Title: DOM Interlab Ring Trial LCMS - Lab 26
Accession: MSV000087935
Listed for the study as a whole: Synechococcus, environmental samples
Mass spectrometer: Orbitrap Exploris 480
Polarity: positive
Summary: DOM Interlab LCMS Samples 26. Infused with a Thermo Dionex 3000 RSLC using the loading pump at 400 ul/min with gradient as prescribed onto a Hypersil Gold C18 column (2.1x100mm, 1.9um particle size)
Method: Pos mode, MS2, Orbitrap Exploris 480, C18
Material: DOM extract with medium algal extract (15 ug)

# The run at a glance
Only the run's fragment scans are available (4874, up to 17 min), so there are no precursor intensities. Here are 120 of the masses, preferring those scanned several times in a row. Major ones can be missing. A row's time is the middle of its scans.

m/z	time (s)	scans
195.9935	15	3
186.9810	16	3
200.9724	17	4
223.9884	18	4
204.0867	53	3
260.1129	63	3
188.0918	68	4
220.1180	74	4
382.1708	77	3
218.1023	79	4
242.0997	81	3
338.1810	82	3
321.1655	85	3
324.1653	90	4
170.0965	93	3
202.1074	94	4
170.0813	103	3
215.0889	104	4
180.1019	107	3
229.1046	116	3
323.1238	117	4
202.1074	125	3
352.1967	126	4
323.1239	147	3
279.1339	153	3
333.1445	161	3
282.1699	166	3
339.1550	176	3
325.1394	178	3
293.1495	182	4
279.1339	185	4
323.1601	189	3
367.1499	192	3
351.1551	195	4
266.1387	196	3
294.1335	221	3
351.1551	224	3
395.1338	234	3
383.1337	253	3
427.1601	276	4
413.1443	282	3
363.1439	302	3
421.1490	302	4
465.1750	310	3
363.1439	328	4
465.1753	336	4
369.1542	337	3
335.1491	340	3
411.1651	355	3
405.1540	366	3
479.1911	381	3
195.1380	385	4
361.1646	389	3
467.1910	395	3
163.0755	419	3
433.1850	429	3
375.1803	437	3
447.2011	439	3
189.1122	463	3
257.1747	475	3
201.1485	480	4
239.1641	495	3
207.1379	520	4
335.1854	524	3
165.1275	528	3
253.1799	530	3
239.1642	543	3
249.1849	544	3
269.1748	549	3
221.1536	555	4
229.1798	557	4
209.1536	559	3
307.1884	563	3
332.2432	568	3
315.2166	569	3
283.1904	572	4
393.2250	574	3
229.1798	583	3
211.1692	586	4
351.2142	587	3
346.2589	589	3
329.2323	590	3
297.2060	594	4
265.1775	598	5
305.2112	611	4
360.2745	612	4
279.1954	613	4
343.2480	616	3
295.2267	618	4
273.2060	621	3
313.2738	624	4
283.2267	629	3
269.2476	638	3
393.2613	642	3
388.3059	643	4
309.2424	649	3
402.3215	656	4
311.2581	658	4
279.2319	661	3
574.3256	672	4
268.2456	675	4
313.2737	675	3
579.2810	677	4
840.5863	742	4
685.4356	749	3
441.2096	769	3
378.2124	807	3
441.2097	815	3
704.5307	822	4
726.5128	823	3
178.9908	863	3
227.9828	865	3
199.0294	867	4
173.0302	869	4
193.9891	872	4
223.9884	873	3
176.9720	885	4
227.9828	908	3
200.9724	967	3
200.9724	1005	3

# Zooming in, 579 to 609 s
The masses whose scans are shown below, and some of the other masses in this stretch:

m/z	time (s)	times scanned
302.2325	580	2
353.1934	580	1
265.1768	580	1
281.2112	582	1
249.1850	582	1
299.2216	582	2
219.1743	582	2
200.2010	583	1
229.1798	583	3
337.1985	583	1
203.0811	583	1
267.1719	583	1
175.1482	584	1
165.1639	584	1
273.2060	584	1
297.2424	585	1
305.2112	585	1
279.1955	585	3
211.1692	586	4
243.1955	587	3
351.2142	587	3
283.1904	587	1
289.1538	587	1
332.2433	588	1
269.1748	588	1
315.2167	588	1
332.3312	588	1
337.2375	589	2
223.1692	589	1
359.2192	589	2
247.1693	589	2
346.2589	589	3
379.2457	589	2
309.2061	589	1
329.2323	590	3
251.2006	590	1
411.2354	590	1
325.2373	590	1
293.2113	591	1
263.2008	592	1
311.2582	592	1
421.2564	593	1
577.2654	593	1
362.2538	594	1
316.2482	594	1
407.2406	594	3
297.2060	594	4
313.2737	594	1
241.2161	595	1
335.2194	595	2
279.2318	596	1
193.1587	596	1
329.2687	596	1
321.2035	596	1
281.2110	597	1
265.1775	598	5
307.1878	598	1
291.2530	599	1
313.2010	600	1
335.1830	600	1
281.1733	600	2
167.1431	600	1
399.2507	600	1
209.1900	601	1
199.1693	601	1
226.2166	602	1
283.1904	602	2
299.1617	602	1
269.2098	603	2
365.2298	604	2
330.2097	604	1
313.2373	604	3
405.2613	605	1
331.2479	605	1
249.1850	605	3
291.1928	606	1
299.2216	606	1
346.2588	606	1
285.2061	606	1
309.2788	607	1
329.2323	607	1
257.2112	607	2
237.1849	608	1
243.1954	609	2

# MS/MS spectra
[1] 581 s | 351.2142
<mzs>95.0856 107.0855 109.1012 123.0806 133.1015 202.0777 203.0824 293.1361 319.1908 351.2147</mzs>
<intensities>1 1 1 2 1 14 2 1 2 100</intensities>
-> Best ion formula, uncertain: C18H32NaO5+.

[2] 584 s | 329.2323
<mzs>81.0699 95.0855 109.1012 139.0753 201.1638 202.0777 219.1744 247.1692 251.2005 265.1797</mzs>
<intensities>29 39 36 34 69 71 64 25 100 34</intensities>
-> Likely formula C18H32O5 ([M+H]+, ion C18H33O5+).
Fragment ions: m/z 81.0699 C6H9+; m/z 95.0855 C7H11+; m/z 109.1012 C8H13+; m/z 139.0753 C8H11O2+ (C10H22O3 lost); m/z 201.1638 C15H21+; m/z 219.1744 C15H23O+; m/z 247.1692 C16H23O2+; m/z 251.2005 C16H27O2+ (C2H6O3 lost); m/z 265.1797 C16H25O3+

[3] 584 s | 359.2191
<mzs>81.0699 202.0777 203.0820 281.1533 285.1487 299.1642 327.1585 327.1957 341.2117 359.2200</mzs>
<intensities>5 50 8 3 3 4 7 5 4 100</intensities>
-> Ion formula C20H32NaO4+; adduct and structure open. Another ion of the same compound would help confirm this.

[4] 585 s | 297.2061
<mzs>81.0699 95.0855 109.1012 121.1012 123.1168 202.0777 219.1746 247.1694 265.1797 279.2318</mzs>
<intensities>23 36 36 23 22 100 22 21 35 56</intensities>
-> Ion formula C17H29O4+; adduct and structure open.
Fragment ions: m/z 81.0699 C6H9+; m/z 95.0855 C7H11+; m/z 109.1012 C8H13+ (C9H16O4 lost); m/z 121.1012 C9H13+ (C8H16O4 lost); m/z 123.1168 C9H15+ (C8H14O4 lost); m/z 219.1746 C15H23O+ (C2H6O3 lost); m/z 247.1694 C16H23O2+; m/z 265.1797 C16H25O3+ (CH4O lost)

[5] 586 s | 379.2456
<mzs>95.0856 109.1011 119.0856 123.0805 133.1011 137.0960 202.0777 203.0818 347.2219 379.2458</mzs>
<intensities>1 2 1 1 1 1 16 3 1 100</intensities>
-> Best ion formula, uncertain: C20H36NaO5+. Another ion of the same compound would help confirm this.

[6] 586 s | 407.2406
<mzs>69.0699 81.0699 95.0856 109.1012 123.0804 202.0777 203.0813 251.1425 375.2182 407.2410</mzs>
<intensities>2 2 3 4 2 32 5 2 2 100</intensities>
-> By mass alone: 123.0804 C8H11O+, 109.1012 C8H13+, 95.0856 C7H11+, 81.0699 C6H9+, 69.0699 C5H9+.

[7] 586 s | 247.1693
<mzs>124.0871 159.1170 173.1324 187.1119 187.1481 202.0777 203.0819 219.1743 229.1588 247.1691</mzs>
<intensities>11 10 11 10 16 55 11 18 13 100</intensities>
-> Ion formula C16H23O2+; adduct and structure open.
Fragment ions: m/z 159.1170 C12H15+ (C4H8O2 lost); m/z 173.1324 C13H17+ (C3H6O2 lost); m/z 187.1119 C13H15O+ (C3H8O lost); m/z 187.1481 C14H19+ (C2H4O2 lost); m/z 219.1743 C15H23O+ (CO lost); m/z 229.1588 C16H21O+ (H2O lost); m/z 247.1691 precursor

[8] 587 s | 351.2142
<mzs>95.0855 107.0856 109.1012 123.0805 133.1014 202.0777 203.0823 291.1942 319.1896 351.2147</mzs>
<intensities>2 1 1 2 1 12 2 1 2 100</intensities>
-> Appears at about the same time as scan 2, and the two masses fit one molecule, C18H32O5, as [M+H]+ there and [M+Na]+ here. So this ion is probably C18H32NaO5+.

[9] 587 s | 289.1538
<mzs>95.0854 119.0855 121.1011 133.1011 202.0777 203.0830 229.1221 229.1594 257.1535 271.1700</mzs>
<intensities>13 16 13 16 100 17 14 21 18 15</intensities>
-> Ion formula C12H27NaO4P+; adduct and structure open. Another ion of the same compound would help confirm this.

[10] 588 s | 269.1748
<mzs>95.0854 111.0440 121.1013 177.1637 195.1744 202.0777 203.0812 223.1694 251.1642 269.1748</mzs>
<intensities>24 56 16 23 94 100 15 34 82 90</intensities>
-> Ion formula C15H25O4+; adduct and structure open.
Fragment ions: m/z 95.0854 C7H11+ (C8H14O4 lost); m/z 111.0440 C6H7O2+ (C9H18O2 lost); m/z 121.1013 C9H13+ (C6H12O4 lost); m/z 177.1637 C13H21+ (C2H4O4 lost); m/z 195.1744 C13H23O+ (C2H2O3 lost); m/z 223.1694 C14H23O2+ (CH2O2 lost); m/z 251.1642 C15H23O3+ (H2O lost); m/z 269.1748 precursor

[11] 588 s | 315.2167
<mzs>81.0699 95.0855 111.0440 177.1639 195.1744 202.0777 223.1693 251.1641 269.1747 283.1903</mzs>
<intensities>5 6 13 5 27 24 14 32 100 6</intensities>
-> Likely formula C17H30O5 ([M+H]+, ion C17H31O5+).
Fragment ions: m/z 81.0699 C6H9+; m/z 95.0855 C7H11+; m/z 111.0440 C6H7O2+; m/z 177.1639 C13H21+ (C4H10O5 lost); m/z 195.1744 C13H23O+ (C4H8O4 lost); m/z 223.1693 C14H23O2+ (C3H8O3 lost); m/z 251.1641 C15H23O3+; m/z 269.1747 C15H25O4+ (C2H6O lost); m/z 283.1903 C16H27O4+ (CH4O lost)

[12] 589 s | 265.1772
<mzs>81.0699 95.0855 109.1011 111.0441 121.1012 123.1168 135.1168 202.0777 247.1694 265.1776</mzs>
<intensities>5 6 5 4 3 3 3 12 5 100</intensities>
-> Likely formula C14H26O3 ([M+Na]+, ion C14H26NaO3+). Another ion of the same compound would help confirm this.
Fragment ions: m/z 81.0699 C6H9+ (C8H17NaO3 lost); m/z 95.0855 C7H11+ (C7H15NaO3 lost); m/z 109.1011 C8H13+ (C6H13NaO3 lost); m/z 111.0441 C6H7O2+; m/z 121.1012 C9H13+; m/z 123.1168 C9H15+ (C5H11NaO3 lost); m/z 135.1168 C10H15+; m/z 265.1776 precursor

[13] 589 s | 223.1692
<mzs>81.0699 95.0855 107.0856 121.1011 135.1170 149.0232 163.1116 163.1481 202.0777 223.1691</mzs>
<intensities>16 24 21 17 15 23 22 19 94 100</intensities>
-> Ion formula C14H23O2+; adduct and structure open.
Fragment ions: m/z 81.0699 C6H9+ (C8H14O2 lost); m/z 95.0855 C7H11+ (C7H12O2 lost); m/z 107.0856 C8H11+ (C6H12O2 lost); m/z 121.1011 C9H13+ (C5H10O2 lost); m/z 135.1170 C10H15+ (C4H8O2 lost); m/z 163.1116 C11H15O+ (C3H8O lost); m/z 163.1481 C12H19+ (C2H4O2 lost); m/z 223.1691 precursor

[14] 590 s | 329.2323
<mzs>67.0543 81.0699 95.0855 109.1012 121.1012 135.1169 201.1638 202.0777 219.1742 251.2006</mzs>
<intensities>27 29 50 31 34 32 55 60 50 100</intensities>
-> Likely formula C18H32O5 ([M+H]+, ion C18H33O5+).
Fragment ions: m/z 67.0543 C5H7+; m/z 81.0699 C6H9+; m/z 95.0855 C7H11+; m/z 109.1012 C8H13+; m/z 121.1012 C9H13+; m/z 135.1169 C10H15+ (C8H18O5 lost); m/z 201.1638 C15H21+; m/z 219.1742 C15H23O+; m/z 251.2006 C16H27O2+ (C2H6O3 lost)

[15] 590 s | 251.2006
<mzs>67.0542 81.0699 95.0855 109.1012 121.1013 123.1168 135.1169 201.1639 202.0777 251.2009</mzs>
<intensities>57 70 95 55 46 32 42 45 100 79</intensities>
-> Ion formula C16H27O2+; adduct and structure open.
Fragment ions: m/z 67.0542 C5H7+ (C11H20O2 lost); m/z 81.0699 C6H9+ (C10H18O2 lost); m/z 95.0855 C7H11+ (C9H16O2 lost); m/z 109.1012 C8H13+ (C8H14O2 lost); m/z 121.1013 C9H13+ (C7H14O2 lost); m/z 123.1168 C9H15+ (C7H12O2 lost); m/z 135.1169 C10H15+ (C6H12O2 lost); m/z 201.1639 C15H21+; m/z 251.2009 precursor

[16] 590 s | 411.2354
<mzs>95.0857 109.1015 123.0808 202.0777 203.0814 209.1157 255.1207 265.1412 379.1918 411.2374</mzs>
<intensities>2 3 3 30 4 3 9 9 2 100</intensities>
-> By mass alone: 123.0808 C8H11O+, 109.1015 C8H13+, 95.0857 C7H11+. Tentative formulas, best first: C20H36NaO7+ 0.22.

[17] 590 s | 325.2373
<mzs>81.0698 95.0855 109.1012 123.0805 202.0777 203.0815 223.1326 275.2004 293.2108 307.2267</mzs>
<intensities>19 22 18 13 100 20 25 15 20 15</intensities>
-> Likely formula C19H32O4 ([M+H]+, ion C19H33O4+).
Fragment ions: m/z 81.0698 C6H9+; m/z 95.0855 C7H11+; m/z 109.1012 C8H13+; m/z 123.0805 C8H11O+; m/z 223.1326 C13H19O3+ (C6H14O lost); m/z 275.2004 C18H27O2+; m/z 293.2108 C18H29O3+ (CH4O lost); m/z 307.2267 C19H31O3+ (H2O lost)

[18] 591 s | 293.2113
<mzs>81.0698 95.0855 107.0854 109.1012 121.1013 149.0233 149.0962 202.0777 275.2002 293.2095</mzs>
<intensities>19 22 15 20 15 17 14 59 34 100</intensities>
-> Ion formula C18H29O3+; adduct and structure open.
Fragment ions: m/z 81.0698 C6H9+; m/z 95.0855 C7H11+ (C11H18O3 lost); m/z 107.0854 C8H11+ (C10H18O3 lost); m/z 109.1012 C8H13+ (C10H16O3 lost); m/z 121.1013 C9H13+ (C9H16O3 lost); m/z 149.0962 C10H13O+ (C8H16O2 lost); m/z 275.2002 C18H27O2+ (H2O lost); m/z 293.2095 precursor

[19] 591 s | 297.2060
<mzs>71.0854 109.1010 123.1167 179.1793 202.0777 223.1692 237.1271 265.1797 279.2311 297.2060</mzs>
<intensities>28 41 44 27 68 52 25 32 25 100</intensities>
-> Likely formula C17H28O4 ([M+H]+, ion C17H29O4+).
Fragment ions: m/z 71.0854 C5H11+; m/z 109.1010 C8H13+ (C9H16O4 lost); m/z 123.1167 C9H15+ (C8H14O4 lost); m/z 179.1793 C13H23+ (C4H6O4 lost); m/z 223.1692 C14H23O2+ (C3H6O2 lost); m/z 265.1797 C16H25O3+ (CH4O lost); m/z 297.2060 precursor

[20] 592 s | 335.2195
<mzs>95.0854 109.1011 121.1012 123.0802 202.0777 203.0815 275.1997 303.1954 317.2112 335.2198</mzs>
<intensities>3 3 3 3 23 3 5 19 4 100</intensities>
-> Ion formula C18H32NaO4+; adduct and structure open. Another ion of the same compound would help confirm this.

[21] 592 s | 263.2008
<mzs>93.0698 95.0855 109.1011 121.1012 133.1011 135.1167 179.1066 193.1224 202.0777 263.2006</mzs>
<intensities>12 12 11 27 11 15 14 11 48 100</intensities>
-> Ion formula C17H27O2+; adduct and structure open.
Fragment ions: m/z 93.0698 C7H9+ (C10H18O2 lost); m/z 95.0855 C7H11+ (C10H16O2 lost); m/z 109.1011 C8H13+ (C9H14O2 lost); m/z 121.1012 C9H13+ (C8H14O2 lost); m/z 133.1011 C10H13+ (C7H14O2 lost); m/z 135.1167 C10H15+ (C7H12O2 lost); m/z 179.1066 C11H15O2+ (C6H12 lost); m/z 193.1224 C12H17O2+ (C5H10 lost); m/z 263.2006 precursor

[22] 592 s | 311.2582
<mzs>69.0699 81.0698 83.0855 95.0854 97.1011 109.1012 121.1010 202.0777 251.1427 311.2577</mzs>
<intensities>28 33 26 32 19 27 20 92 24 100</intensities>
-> Ion formula C19H35O3+; adduct and structure open.
Fragment ions: m/z 69.0699 C5H9+; m/z 81.0698 C6H9+; m/z 83.0855 C6H11+; m/z 95.0854 C7H11+; m/z 97.1011 C7H13+; m/z 109.1012 C8H13+; m/z 121.1010 C9H13+ (C10H22O3 lost); m/z 311.2577 precursor

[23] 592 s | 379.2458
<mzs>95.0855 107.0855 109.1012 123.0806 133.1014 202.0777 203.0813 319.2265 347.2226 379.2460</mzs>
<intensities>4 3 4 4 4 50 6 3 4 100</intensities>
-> Ion formula C20H36NaO5+; adduct and structure open. Another ion of the same compound would help confirm this.

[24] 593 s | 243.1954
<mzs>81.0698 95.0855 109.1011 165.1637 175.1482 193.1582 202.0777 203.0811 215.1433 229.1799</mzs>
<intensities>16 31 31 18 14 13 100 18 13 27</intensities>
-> Likely formula C14H26O3 ([M+H]+, ion C14H27O3+).
Fragment ions: m/z 81.0698 C6H9+ (C8H18O3 lost); m/z 95.0855 C7H11+ (C7H16O3 lost); m/z 109.1011 C8H13+ (C6H14O3 lost); m/z 165.1637 C12H21+ (C2H6O3 lost); m/z 175.1482 C13H19+; m/z 193.1582 C13H21O+; m/z 229.1799 C13H25O3+ (CH2 lost)

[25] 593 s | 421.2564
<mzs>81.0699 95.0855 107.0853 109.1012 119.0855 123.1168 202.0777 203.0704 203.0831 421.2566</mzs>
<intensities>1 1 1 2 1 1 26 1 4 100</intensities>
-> Best ion formula, uncertain: C22H38NaO6+. Another ion of the same compound would help confirm this.

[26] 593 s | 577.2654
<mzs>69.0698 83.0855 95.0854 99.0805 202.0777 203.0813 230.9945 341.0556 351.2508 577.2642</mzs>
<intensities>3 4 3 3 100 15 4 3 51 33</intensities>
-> Likely formula C25H46O11S ([M+Na]+, ion C25H46NaO11S+). Likely class: Glycerolipids. A better scan would help confirm this.
Fragment ions: m/z 351.2508 C19H36NaO4+; m/z 577.2642 precursor

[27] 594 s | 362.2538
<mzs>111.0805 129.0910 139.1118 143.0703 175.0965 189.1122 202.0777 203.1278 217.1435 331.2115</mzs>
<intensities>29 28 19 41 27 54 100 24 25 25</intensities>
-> Likely formula C18H32O6 ([M+NH4]+, ion C18H36NO6+).
Fragment ions: m/z 111.0805 C7H11O+; m/z 129.0910 C7H13O2+; m/z 139.1118 C9H15O+; m/z 143.0703 C7H11O3+; m/z 175.0965 C8H15O4+ (C10H21NO2 lost); m/z 189.1122 C9H17O4+ (C9H19NO2 lost); m/z 203.1278 C10H19O4+ (C8H17NO2 lost); m/z 217.1435 C11H21O4+ (C7H15NO2 lost); m/z 331.2115 C17H31O6+ (CH5N lost)

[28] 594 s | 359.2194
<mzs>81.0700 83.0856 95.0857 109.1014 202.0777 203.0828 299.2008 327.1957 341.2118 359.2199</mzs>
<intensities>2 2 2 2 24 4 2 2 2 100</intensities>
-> Ion formula C20H32NaO4+; adduct and structure open. Another ion of the same compound would help confirm this.

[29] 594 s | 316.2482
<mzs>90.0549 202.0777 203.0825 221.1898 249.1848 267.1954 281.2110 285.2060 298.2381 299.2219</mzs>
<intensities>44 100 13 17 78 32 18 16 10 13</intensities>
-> Ion formula C17H34NO4+; adduct and structure open.
Fragment ions: m/z 221.1898 C15H25O+; m/z 249.1848 C16H25O2+; m/z 267.1954 C16H27O3+; m/z 281.2110 C17H29O3+ (H2O + NH3 lost); m/z 285.2060 C16H29O4+ (CH5N lost); m/z 298.2381 C17H32NO3+ (H2O lost); m/z 299.2219 C17H31O4+ (NH3 lost)

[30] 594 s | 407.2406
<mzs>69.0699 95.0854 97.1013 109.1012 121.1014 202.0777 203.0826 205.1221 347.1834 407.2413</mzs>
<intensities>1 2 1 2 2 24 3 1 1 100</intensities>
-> By mass alone: 121.1014 C9H13+, 109.1012 C8H13+, 95.0854 C7H11+. Tentative formulas, best first: C21H36NaO6+ 0.12.

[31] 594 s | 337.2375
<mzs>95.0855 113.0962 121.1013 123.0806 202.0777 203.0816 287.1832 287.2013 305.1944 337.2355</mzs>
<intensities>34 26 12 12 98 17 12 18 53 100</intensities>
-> Likely formula C20H32O4 ([M+H]+, ion C20H33O4+).

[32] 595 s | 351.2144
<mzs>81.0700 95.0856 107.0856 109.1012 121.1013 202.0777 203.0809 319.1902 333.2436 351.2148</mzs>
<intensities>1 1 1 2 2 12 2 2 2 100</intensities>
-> Appears at about the same time as scan 2, and the two masses fit one molecule, C18H32O5, as [M+H]+ there and [M+Na]+ here. So this ion is probably C18H32NaO5+.

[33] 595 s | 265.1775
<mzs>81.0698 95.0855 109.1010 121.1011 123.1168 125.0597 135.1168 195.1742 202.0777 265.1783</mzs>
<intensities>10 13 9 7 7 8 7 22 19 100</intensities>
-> By mass alone: 123.1168 C9H15+, 109.1010 C8H13+, 95.0855 C7H11+, 81.0698 C6H9+.

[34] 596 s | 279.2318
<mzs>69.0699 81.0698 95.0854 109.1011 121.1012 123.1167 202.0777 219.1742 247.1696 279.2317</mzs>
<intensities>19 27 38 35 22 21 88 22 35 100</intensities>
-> Ion formula C18H31O2+; adduct and structure open.
Fragment ions: m/z 69.0699 C5H9+; m/z 81.0698 C6H9+ (C12H22O2 lost); m/z 95.0854 C7H11+ (C11H20O2 lost); m/z 109.1011 C8H13+ (C10H18O2 lost); m/z 121.1012 C9H13+ (C9H18O2 lost); m/z 123.1167 C9H15+ (C9H16O2 lost); m/z 219.1742 C15H23O+ (C3H8O lost); m/z 279.2317 precursor

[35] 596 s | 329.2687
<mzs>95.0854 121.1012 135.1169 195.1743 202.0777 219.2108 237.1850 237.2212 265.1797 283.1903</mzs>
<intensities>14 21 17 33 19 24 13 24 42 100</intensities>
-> Ion formula C19H37O4+; adduct and structure open. A better scan would help confirm this.
Fragment ions: m/z 95.0854 C7H11+; m/z 121.1012 C9H13+; m/z 135.1169 C10H15+; m/z 195.1743 C13H23O+ (C6H14O3 lost); m/z 219.2108 C16H27+; m/z 237.2212 C16H29O+ (C3H8O3 lost)

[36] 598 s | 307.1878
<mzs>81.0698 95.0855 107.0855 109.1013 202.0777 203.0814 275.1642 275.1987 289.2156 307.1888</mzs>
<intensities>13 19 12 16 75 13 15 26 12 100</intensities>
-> Best ion formula, uncertain: C16H28NaO4+.

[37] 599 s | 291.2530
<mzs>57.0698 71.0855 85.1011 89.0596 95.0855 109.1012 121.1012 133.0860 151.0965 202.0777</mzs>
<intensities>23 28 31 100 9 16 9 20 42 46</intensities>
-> [M+H]+ of C16H34O4; a weak lead is 2-[2-(2-decoxyethoxy)ethoxy]ethanol, CCCCCCCCCCOCCOCCOCCO or something close to it. Likely class: Organooxygen compounds.
Fragment ions: m/z 57.0698 C4H9+; m/z 71.0855 C5H11+; m/z 85.1011 C6H13+; m/z 95.0855 C7H11+; m/z 109.1012 C8H13+; m/z 121.1012 C9H13+; m/z 151.0965 C6H15O4+ (C10H20 lost)

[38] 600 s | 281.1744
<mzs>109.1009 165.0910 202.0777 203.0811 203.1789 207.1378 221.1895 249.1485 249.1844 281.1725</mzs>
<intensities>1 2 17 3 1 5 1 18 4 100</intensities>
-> Precursor loses CH4O to 249.1485. By mass alone: 165.0910 C10H13O2+, 109.1009 C8H13+.

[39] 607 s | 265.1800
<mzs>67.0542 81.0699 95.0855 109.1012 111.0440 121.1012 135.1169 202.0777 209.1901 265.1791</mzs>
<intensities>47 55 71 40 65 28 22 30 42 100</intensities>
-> Ion formula C16H25O3+; adduct and structure open.
Fragment ions: m/z 67.0542 C5H7+ (C11H18O3 lost); m/z 81.0699 C6H9+ (C10H16O3 lost); m/z 95.0855 C7H11+ (C9H14O3 lost); m/z 109.1012 C8H13+ (C8H12O3 lost); m/z 111.0440 C6H7O2+ (C10H18O lost); m/z 121.1012 C9H13+ (C7H12O3 lost); m/z 135.1169 C10H15+ (C6H10O3 lost); m/z 209.1901 C14H25O+ (C2O2 lost); m/z 265.1791 precursor

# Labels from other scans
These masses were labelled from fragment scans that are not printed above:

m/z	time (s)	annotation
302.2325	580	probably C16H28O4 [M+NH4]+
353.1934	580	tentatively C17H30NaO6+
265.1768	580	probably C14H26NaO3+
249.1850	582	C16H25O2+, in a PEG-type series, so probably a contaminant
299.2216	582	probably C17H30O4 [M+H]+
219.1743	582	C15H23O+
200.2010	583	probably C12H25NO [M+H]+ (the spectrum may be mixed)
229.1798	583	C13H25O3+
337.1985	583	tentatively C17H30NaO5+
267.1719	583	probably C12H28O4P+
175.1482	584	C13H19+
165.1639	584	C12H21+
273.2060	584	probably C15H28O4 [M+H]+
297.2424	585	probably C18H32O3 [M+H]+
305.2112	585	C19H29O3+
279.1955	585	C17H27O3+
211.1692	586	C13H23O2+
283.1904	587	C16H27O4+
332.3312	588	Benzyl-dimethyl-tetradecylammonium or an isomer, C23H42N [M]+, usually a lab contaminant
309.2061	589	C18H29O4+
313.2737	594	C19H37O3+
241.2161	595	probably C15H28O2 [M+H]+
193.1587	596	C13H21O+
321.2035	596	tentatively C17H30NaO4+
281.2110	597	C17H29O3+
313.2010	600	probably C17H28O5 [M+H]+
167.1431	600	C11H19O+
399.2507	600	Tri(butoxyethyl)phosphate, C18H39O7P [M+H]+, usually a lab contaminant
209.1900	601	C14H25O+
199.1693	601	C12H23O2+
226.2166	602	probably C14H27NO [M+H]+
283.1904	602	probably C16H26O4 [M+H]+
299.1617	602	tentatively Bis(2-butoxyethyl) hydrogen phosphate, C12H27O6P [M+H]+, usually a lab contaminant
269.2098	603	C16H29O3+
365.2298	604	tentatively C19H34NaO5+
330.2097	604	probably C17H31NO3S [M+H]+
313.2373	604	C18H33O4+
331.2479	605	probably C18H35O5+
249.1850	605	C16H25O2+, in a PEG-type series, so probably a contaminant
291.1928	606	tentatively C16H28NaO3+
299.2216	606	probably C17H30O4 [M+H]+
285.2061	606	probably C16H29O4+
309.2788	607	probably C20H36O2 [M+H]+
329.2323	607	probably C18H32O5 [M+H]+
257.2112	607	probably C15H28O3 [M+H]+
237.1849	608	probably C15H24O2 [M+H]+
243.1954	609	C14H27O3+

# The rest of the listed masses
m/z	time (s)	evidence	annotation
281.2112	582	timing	probably [M+H-H2O]+ of the molecule that gives 299.2216 (C17H30O4)
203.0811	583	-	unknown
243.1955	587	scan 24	probably C14H26O3 [M+H]+
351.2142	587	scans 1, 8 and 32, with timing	probably [M+Na]+ of the molecule that gives 329.2323 (C18H32O5)
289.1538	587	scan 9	probably C12H27NaO4P+
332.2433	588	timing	probably [M+NH4]+ of the molecule that gives 315.2167 (C17H30O5)
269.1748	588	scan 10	C15H25O4+
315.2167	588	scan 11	probably C17H30O5 [M+H]+
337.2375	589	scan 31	probably C20H32O4 [M+H]+, in a PEG-type series, so probably a contaminant
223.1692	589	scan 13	C14H23O2+
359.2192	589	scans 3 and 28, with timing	probably [M+Na]+ of the molecule that gives 337.2375 (C20H32O4), in a PEG-type series, so probably a contaminant
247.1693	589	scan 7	C16H23O2+
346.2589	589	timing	probably [M+NH4]+ of the molecule that gives 329.2323 (C18H32O5)
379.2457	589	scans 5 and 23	tentatively C20H36NaO5+
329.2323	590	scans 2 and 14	probably C18H32O5 [M+H]+
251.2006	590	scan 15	C16H27O2+
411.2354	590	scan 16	unknown
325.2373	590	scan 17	probably C19H32O4 [M+H]+
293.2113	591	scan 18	C18H29O3+
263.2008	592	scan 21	C17H27O2+
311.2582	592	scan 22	C19H35O3+
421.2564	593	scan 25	tentatively C22H38NaO6+
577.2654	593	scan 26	probably C25H46O11S [M+Na]+
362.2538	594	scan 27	probably C18H32O6 [M+NH4]+
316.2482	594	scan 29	C17H34NO4+
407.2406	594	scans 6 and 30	unknown
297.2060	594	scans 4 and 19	probably C17H28O4 [M+H]+
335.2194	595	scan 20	probably C18H32NaO4+
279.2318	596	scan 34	C18H31O2+
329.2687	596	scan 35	probably C19H37O4+
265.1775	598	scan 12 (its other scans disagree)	probably C14H26O3 [M+Na]+
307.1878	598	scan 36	tentatively C16H28NaO4+
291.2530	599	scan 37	tentatively 2-[2-(2-decoxyethoxy)ethoxy]ethanol or an isomer, C16H34O4 [M+H]+, usually a lab contaminant
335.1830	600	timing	probably [M+Na]+ of the molecule that gives 313.2010 (C17H28O5)
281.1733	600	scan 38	unknown
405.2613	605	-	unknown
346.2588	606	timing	probably [M+NH4]+ of the molecule that gives 329.2323 (C18H32O5)

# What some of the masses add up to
- At 582 s, 2 masses probably come from one molecule, C17H30O4: 299.2216 [M+H]+ and 281.2112 [M+H-H2O]+.
- At 588 s, 2 masses probably come from one molecule, C17H30O5: 315.2167 [M+H]+ and 332.2433 [M+NH4]+.
- At 589 s, 2 masses probably come from one molecule, C20H32O4, in a PEG-type series, so probably a contaminant: 337.2375 [M+H]+ and 359.2192 [M+Na]+.
- At 590 s, 3 masses probably come from one molecule, C18H32O5: 329.2323 [M+H]+, 351.2142 [M+Na]+ and 346.2589 [M+NH4]+.
- At 600 s, 2 masses probably come from one molecule, C17H28O5: 313.2010 [M+H]+ and 335.1830 [M+Na]+.
- At 607 s, 2 masses probably come from one molecule, C18H32O5: 329.2323 [M+H]+ and 346.2588 [M+NH4]+.